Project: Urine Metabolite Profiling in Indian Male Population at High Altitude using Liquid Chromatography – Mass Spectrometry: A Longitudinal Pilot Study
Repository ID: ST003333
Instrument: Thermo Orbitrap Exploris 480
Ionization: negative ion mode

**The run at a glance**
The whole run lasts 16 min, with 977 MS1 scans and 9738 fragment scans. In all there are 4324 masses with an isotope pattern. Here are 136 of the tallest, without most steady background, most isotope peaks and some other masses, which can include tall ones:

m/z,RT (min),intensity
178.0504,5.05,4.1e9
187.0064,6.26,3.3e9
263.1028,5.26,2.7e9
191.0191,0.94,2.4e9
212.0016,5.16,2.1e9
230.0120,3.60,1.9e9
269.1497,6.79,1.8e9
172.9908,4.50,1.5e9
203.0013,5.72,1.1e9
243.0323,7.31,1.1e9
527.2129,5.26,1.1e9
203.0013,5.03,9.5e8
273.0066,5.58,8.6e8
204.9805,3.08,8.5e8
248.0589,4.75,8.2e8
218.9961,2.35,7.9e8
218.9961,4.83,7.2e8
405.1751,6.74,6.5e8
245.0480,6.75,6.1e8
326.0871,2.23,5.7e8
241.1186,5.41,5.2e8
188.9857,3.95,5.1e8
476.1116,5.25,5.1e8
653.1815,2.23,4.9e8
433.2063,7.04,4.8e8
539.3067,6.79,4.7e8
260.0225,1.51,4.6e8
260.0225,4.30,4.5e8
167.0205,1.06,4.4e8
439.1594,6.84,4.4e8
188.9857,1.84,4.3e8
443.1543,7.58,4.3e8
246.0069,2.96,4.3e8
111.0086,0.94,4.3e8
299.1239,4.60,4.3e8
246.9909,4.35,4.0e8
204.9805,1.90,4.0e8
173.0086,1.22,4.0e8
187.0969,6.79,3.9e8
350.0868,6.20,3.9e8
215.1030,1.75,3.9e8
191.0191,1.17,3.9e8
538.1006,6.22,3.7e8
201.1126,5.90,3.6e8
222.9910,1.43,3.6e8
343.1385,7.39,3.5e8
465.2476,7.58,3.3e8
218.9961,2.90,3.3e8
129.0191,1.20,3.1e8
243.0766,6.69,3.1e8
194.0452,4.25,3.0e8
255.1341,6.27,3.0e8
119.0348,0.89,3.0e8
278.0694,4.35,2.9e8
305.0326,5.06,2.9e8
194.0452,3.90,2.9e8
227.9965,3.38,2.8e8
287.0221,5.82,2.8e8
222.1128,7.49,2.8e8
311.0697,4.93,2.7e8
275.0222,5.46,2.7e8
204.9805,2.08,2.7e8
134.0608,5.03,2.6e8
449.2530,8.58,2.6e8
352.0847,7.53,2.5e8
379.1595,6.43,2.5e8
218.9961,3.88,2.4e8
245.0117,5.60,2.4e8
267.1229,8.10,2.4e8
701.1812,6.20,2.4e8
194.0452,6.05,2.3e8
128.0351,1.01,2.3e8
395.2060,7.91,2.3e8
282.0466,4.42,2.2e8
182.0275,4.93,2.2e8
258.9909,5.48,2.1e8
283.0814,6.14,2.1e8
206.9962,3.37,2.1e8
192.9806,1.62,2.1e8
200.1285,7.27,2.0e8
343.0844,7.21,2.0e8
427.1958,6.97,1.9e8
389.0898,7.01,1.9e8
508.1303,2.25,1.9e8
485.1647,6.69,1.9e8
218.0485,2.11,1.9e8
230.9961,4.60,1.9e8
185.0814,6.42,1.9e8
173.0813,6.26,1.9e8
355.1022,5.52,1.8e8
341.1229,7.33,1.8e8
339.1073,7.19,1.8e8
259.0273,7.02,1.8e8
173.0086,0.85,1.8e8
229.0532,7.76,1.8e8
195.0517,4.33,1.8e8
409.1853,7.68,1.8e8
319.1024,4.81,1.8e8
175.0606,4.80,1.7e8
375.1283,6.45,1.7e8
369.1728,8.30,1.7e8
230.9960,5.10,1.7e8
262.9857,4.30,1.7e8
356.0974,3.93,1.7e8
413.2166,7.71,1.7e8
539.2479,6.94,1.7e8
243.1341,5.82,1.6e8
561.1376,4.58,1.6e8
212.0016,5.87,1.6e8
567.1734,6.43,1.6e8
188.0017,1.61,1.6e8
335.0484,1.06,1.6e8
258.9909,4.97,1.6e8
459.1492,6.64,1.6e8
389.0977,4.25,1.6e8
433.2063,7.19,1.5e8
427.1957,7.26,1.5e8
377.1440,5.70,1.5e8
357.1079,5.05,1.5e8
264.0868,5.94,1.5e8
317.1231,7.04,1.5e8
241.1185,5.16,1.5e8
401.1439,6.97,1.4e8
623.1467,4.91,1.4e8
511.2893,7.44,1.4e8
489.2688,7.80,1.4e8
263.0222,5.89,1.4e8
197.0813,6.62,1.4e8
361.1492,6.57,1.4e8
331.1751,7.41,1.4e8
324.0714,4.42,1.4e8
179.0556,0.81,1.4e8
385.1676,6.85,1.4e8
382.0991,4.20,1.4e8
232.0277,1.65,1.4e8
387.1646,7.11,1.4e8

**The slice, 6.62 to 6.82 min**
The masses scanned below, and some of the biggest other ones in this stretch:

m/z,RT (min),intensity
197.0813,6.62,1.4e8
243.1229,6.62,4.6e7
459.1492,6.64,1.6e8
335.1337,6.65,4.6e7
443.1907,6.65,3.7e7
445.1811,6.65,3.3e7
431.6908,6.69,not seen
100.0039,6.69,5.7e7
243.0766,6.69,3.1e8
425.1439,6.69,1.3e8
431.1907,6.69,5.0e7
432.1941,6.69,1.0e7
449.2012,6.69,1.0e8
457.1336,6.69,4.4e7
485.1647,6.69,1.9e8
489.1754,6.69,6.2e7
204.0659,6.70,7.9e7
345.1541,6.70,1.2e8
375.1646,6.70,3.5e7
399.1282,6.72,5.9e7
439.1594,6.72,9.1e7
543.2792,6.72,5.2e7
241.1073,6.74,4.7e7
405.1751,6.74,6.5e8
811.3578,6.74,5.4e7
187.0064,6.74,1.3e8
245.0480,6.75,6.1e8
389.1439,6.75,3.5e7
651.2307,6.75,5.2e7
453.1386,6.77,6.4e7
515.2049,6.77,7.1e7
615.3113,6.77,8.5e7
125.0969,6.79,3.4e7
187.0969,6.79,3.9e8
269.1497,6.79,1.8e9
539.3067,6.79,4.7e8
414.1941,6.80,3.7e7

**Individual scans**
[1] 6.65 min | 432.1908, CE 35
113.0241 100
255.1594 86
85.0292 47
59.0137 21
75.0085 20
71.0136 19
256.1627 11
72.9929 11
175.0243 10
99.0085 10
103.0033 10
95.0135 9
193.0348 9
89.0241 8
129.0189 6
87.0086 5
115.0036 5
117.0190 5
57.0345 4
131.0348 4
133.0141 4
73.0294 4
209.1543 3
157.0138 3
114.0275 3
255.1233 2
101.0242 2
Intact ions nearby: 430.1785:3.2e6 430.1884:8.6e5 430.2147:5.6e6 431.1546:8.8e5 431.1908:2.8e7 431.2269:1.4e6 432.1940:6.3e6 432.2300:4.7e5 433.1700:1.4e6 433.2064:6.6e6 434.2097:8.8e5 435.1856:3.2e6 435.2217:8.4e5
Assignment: Fragments with one fitting formula: 129.0189 C5H5O4-, 117.0190 C4H5O4-, 115.0036 C4H3O4-, 113.0241 C5H5O3-, 103.0033 C3H3O4-, 99.0085 C4H3O3-, 95.0135 C5H3O2-, 89.0241 C3H5O3-, 87.0086 C3H3O3-, 85.0292 C4H5O2-, 75.0085 C2H3O3-, 72.9929 C2HO3-, 71.0136 C3H3O2-, 59.0137 C2H3O2-. Often a marker: 113.0241 (hexuronic acid or hexose fragment); isomers are possible.

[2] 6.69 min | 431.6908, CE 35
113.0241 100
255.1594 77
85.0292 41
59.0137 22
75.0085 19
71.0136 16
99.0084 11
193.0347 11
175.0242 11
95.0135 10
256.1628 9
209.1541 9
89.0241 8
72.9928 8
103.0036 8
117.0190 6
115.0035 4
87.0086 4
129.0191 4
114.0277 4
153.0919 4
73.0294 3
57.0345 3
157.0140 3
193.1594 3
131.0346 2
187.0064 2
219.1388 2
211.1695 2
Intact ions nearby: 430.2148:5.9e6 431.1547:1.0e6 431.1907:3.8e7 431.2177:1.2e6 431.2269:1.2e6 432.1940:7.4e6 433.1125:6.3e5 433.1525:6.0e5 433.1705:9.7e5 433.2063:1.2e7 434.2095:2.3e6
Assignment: Fragments with one fitting formula: 117.0190 C4H5O4-, 113.0241 C5H5O3-, 103.0036 C3H3O4-, 99.0084 C4H3O3-, 95.0135 C5H3O2-, 89.0241 C3H5O3-, 85.0292 C4H5O2-, 75.0085 C2H3O3-, 72.9928 C2HO3-, 71.0136 C3H3O2-, 59.0137 C2H3O2-. Often a marker: 113.0241 (hexuronic acid or hexose fragment); isomers are possible.

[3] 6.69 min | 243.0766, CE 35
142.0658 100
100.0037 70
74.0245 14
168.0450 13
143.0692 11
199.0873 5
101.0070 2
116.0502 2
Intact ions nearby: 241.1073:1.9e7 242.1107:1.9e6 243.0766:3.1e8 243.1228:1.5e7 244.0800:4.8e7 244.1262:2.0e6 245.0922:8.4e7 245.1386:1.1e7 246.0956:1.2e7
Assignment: Composition C13H11N2O3-; not identified further. (p = 1.00).
Peak assignments: 74.0245 C2H4NO2-; 100.0037 C3H2NO3-; 142.0658 C10H8N-; 168.0450 C11H6NO- (C2H5NO2 lost); 199.0873 C12H11N2O- (CO2 lost)

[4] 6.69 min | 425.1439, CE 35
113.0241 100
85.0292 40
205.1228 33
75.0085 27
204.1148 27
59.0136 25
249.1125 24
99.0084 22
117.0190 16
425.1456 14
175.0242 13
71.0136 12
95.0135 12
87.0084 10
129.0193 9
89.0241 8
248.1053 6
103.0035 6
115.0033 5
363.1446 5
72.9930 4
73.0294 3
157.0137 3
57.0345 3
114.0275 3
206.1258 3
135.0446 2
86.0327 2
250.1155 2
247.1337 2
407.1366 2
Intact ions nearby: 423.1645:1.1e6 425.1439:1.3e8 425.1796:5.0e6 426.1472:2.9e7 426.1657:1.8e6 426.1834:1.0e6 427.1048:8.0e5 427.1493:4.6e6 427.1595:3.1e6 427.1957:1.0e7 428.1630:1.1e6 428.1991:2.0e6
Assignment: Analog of alpha-CEHC glucuronide (Cc1c(C)c2c(c(C)c1OC1OC(C(=O)O)C(O)C(O)C1O)CCC(C)(CCC(=O)O)O2); mass difference -28.0313, -C2H4. (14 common, 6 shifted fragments) So [M-H]- of C20H26O10. The formula is firmer than the structure.
Peak assignments: 59.0136 C2H3O2-; 71.0136 C3H3O2-; 72.9930 C2HO3-; 75.0085 C2H3O3-; 85.0292 C4H5O2-; 87.0084 C3H3O3-; 95.0135 C5H3O2-; 99.0084 C4H3O3-; 103.0035 C3H3O4-; 113.0241 C5H5O3-; 117.0190 C4H5O4-; 129.0193 C5H5O4-; 135.0446 C8H7O2-; 175.0242 C6H7O6-; 204.1148 C13H16O2-•; 205.1228 C13H17O2-; 249.1125 C14H17O4-; 425.1456 C20H25O10- (precursor)

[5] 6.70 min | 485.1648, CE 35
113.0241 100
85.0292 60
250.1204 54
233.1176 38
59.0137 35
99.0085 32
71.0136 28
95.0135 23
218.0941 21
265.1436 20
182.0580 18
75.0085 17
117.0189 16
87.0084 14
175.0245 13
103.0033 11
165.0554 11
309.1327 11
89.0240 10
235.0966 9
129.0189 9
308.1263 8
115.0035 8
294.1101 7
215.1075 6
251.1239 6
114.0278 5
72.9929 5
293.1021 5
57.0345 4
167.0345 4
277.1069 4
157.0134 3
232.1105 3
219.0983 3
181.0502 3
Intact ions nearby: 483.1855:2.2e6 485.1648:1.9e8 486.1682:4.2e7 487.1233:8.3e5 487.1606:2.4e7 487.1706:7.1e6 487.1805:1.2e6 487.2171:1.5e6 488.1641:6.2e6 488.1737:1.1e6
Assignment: Composition C22H29O12-; not identified further. (p = 1.00).
Peak assignments: 57.0345 C3H5O-; 59.0137 C2H3O2-; 71.0136 C3H3O2-; 72.9929 C2HO3-; 75.0085 C2H3O3-; 85.0292 C4H5O2-; 87.0084 C3H3O3-; 89.0240 C3H5O3-; 95.0135 C5H3O2-; 99.0085 C4H3O3-; 103.0033 C3H3O4-; 113.0241 C5H5O3-; 115.0035 C4H3O4-; 117.0189 C4H5O4-; 129.0189 C5H5O4-; 165.0554 C9H9O3-; 167.0345 C8H7O4-; 175.0245 C6H7O6-; 182.0580 C9H10O4-•; 215.1075 C14H15O2-; 218.0941 C13H14O3-•; 233.1176 C14H17O3-; 235.0966 C13H15O4-; 250.1204 C14H18O4-•; 265.1436 C15H21O4-; 277.1069 C15H17O5-; 293.1021 C15H17O6-; 309.1327 C16H21O6-

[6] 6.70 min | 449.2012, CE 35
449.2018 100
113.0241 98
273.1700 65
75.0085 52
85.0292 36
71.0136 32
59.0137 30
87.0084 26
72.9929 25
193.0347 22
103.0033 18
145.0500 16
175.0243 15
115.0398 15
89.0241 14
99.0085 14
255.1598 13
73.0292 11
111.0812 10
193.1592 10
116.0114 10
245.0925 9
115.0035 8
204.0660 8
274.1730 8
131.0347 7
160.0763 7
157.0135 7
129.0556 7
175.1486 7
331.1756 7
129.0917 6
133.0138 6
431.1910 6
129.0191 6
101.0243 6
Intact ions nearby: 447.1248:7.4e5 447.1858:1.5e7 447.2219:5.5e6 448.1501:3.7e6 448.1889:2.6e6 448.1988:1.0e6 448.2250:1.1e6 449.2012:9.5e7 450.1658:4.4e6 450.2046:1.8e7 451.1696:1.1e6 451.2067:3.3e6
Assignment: C20H33O11-; most likely C20H34O11 as [M-H]-. No structure assigned. (p = 0.98).
Peak assignments: 59.0137 C2H3O2-; 71.0136 C3H3O2-; 72.9929 C2HO3-; 73.0292 C3H5O2-; 75.0085 C2H3O3-; 85.0292 C4H5O2-; 87.0084 C3H3O3-; 89.0241 C3H5O3-; 99.0085 C4H3O3-; 101.0243 C4H5O3-; 103.0033 C3H3O4-; 111.0812 C7H11O-; 113.0241 C5H5O3-; 115.0035 C4H3O4-; 115.0398 C5H7O3-; 129.0191 C5H5O4-; 129.0556 C6H9O3-; 129.0917 C7H13O2-; 131.0347 C5H7O4-; 133.0138 C4H5O5-; 145.0500 C6H9O4-; 157.0135 C6H5O5-; 175.0243 C6H7O6-; 175.1486 C13H19-; 193.0347 C6H9O7-; 193.1592 C13H21O-; 255.1598 C14H23O4-; 273.1700 C14H25O5-; 331.1756 C16H27O7-; 431.1910 C20H31O10- (H2O lost); 449.2018 C20H33O11- (precursor)

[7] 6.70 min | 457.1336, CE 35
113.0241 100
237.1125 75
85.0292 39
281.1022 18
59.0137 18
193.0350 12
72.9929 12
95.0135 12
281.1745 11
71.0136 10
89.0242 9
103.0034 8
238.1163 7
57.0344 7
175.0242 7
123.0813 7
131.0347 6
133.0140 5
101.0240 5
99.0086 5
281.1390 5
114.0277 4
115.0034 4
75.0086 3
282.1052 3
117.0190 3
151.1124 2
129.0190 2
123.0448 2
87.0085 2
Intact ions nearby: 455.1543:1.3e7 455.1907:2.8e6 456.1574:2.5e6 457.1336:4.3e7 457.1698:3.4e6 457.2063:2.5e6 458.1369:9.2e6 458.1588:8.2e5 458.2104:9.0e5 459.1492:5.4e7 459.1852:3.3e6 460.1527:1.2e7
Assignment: C20H25O12-; most likely C20H26O12 as [M-H]-. No structure assigned. (p = 0.98).
Peak assignments: 57.0344 C3H5O-; 59.0137 C2H3O2-; 71.0136 C3H3O2-; 72.9929 C2HO3-; 85.0292 C4H5O2-; 89.0242 C3H5O3-; 95.0135 C5H3O2-; 99.0086 C4H3O3-; 101.0240 C4H5O3-; 103.0034 C3H3O4-; 113.0241 C5H5O3-; 123.0813 C8H11O-; 131.0347 C5H7O4-; 133.0140 C4H5O5-; 175.0242 C6H7O6-; 193.0350 C6H9O7-; 237.1125 C13H17O4-; 281.1022 C14H17O6-; 281.1390 C15H21O5-

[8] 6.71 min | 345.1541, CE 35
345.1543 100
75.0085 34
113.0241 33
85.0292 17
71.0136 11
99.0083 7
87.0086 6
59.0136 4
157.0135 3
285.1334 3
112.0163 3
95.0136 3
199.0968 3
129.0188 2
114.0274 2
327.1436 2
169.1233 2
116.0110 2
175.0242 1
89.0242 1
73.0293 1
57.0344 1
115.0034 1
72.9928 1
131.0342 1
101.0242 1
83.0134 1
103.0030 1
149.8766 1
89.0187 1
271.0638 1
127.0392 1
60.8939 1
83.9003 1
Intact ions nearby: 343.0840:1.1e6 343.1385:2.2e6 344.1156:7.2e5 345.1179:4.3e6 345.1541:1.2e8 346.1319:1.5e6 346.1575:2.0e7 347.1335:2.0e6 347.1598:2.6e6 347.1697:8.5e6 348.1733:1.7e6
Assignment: C16H25O8-; most likely C16H26O8 as [M-H]-. No structure assigned. (p = 0.94).
Peak assignments: 59.0136 C2H3O2-; 71.0136 C3H3O2-; 75.0085 C2H3O3-; 85.0292 C4H5O2-; 87.0086 C3H3O3-; 95.0136 C5H3O2-; 99.0083 C4H3O3-; 113.0241 C5H5O3-; 129.0188 C5H5O4-; 157.0135 C6H5O5-; 169.1233 C10H17O2-; 175.0242 C6H7O6-; 199.0968 C10H15O4-; 285.1334 C14H21O6- (C2H4O2 lost); 327.1436 C16H23O7- (H2O lost); 345.1543 C16H25O8- (precursor)

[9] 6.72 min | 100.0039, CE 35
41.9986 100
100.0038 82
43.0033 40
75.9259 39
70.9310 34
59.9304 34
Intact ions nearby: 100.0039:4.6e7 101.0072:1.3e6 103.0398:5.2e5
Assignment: Comes out with scan 3, which has this ion among its fragments, so it may be a piece formed before the scan. Going by this scan only: Tentative composition C3H2NO3-.

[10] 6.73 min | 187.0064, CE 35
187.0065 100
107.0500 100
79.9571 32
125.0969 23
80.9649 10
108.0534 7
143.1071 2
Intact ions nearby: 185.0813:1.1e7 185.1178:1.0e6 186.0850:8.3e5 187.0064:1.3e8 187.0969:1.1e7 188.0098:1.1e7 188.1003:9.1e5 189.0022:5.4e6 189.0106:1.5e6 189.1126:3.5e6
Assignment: Likely p-Cresol sulfate, Cc1ccc(OS(=O)(=O)O)cc1 (C7H8O4S, [M-H]-). (p = 0.73). Likely class: Organic sulfuric acids and derivatives.
Possible structures for C7H8O4S [M-H]- (probability): 73% p-Cresol sulfate, Cc1ccc(OS(=O)(=O)O)cc1; 5% o-cresol sulfate, Cc1ccccc1OS(=O)(=O)O; 22% none of these
Peak assignments: 80.9649 HO3S-; 107.0500 C7H7O- (SO3 lost); 187.0065 C7H7O4S- (precursor)

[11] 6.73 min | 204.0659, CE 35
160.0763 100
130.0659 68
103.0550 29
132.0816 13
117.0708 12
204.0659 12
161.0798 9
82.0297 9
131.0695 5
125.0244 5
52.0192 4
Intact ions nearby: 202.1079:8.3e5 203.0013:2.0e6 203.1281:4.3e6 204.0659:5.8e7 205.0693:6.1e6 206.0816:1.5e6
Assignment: C11H10NO3-; most likely C11H11NO3 as [M-H]-. No structure assigned. (p = 0.99).
Possible structures for C11H11NO3 [M-H]- (probability): 48% N-Cinnamoylglycine, O=C(O)CNC(=O)C=Cc1ccccc1; 52% none of these
Peak assignments: 52.0192 C3H2N-; 82.0297 C4H4NO-; 103.0550 C8H7-; 117.0708 C9H9- (C2HNO3 lost); 125.0244 C6H5O3- (C5H5N lost); 130.0659 C9H8N- (C2H2O3 lost); 132.0816 C9H10N- (C2O3 lost); 160.0763 C10H10NO- (CO2 lost); 204.0659 C11H10NO3- (precursor)

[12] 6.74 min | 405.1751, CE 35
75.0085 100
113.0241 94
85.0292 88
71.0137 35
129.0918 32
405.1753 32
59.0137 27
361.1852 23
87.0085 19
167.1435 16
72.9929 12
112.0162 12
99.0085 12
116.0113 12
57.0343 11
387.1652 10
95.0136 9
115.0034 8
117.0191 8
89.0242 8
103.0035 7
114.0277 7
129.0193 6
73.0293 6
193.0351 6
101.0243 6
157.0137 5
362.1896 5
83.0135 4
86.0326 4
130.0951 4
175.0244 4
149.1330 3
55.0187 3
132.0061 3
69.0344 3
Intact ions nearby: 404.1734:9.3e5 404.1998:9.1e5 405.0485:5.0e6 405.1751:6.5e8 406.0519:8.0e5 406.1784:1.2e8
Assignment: Composition C18H29O10-; not identified further. (p = 1.00).
Peak assignments: 57.0343 C3H5O-; 59.0137 C2H3O2-; 71.0137 C3H3O2-; 72.9929 C2HO3-; 73.0293 C3H5O2-; 75.0085 C2H3O3-; 83.0135 C4H3O2-; 85.0292 C4H5O2-; 87.0085 C3H3O3-; 89.0242 C3H5O3-; 95.0136 C5H3O2-; 99.0085 C4H3O3-; 101.0243 C4H5O3-; 103.0035 C3H3O4-; 112.0162 C5H4O3-•; 113.0241 C5H5O3-; 115.0034 C4H3O4-; 117.0191 C4H5O4-; 129.0193 C5H5O4-; 129.0918 C7H13O2-; 157.0137 C6H5O5-; 167.1435 C11H19O-; 193.0351 C6H9O7-; 361.1852 C17H29O8- (CO2 lost); 387.1652 C18H27O9- (H2O lost); 405.1753 C18H29O10- (precursor)

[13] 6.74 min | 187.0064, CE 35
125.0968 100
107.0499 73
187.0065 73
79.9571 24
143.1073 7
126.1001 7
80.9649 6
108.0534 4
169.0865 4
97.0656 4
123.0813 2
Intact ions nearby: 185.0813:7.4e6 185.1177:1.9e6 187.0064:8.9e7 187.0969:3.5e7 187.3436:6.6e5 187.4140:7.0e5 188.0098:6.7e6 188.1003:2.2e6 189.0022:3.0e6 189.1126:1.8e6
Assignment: C7H7O4S-; most likely C7H8O4S as [M-H]-. No structure assigned.

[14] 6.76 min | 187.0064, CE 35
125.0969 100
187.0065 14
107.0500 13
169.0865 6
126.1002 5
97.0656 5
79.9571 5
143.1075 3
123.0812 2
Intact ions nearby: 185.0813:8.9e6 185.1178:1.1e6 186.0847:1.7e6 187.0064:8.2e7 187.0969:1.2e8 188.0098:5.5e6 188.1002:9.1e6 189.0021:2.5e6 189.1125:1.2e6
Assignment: C7H7O4S-; most likely C7H8O4S as [M-H]-. No structure assigned. Much of the strong signal is not assigned to this ion. The spectrum may be mixed.

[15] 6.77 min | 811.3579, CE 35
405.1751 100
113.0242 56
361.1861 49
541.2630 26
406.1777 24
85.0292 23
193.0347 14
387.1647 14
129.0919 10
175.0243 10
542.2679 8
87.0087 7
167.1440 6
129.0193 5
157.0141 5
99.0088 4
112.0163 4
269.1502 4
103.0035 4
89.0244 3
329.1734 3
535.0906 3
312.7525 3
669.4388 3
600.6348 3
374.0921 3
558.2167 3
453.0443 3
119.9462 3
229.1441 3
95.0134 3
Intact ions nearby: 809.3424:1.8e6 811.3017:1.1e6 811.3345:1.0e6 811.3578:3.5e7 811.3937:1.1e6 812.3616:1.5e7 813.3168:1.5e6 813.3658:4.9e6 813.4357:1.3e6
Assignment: Composition C36H59O20-; not identified further. (p = 0.95).
Peak assignments: 85.0292 C4H5O2-; 87.0087 C3H3O3-; 99.0088 C4H3O3-; 113.0242 C5H5O3-; 129.0193 C5H5O4-; 129.0919 C7H13O2-; 157.0141 C6H5O5-; 167.1440 C11H19O-; 175.0243 C6H7O6-; 193.0347 C6H9O7-; 361.1861 C17H29O8-; 387.1647 C18H27O9-; 405.1751 C18H29O10-; 541.2630 C27H41O11-

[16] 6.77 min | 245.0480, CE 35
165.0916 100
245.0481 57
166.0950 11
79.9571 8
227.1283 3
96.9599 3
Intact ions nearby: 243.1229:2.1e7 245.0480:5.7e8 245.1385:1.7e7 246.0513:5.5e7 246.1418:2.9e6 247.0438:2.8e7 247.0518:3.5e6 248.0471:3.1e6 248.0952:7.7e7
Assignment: C10H13O5S-; most likely C10H14O5S as [M-H]-. No structure assigned. (p = 0.99). Likely class: Organic sulfuric acids and derivatives.
Peak assignments: 165.0916 C10H13O2- (SO3 lost); 245.0481 C10H13O5S- (precursor)

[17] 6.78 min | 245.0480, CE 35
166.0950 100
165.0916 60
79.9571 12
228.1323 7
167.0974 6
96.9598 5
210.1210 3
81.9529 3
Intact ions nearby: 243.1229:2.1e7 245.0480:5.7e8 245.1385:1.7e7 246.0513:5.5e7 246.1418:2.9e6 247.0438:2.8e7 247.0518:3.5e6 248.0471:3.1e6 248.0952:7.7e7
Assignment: C10H13O5S-; most likely C10H14O5S as [M-H]-. No structure assigned. Much of the strong signal is not assigned to this ion.

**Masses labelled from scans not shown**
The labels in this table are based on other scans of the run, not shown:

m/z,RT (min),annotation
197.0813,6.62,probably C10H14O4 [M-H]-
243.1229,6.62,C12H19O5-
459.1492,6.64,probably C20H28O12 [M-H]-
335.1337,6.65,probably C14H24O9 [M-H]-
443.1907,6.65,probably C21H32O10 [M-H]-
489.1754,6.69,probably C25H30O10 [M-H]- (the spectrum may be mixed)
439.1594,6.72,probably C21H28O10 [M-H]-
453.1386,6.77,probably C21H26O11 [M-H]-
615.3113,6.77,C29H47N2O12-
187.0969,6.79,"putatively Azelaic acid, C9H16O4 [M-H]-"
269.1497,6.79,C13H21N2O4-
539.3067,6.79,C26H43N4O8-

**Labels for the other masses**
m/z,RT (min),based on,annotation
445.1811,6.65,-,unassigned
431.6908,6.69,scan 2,unassigned
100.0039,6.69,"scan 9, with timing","C3H2NO3-, probably an in-source fragment of the molecule that gives 243.0766 (C13H11N2O3-)"
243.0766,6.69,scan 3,C13H11N2O3-
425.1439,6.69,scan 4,probably C20H26O10 [M-H]-
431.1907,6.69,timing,probably [M-H-H2O]- of the molecule that gives 449.2012 (C20H34O11)
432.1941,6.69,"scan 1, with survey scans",probably an isotope peak of 431.1907
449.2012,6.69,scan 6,probably C20H34O11 [M-H]-
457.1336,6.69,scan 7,probably C20H26O12 [M-H]-
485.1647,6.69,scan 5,C22H29O12-
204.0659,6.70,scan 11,probably C11H11NO3 [M-H]-
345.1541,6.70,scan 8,probably C16H26O8 [M-H]-
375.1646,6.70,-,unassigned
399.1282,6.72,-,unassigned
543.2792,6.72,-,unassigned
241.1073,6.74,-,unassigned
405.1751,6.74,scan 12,C18H29O10-
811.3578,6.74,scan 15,C36H59O20-
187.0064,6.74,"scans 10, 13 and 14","likely p-Cresol sulfate, C7H8O4S [M-H]-"
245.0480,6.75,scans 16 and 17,probably C10H14O5S [M-H]-
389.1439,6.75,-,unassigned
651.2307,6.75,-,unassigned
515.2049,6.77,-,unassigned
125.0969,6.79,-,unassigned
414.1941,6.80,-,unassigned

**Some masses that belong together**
- At 6.69 min, 2 masses probably come from one molecule, C20H34O11: 449.2012 [M-H]- and 431.1907 [M-H-H2O]-.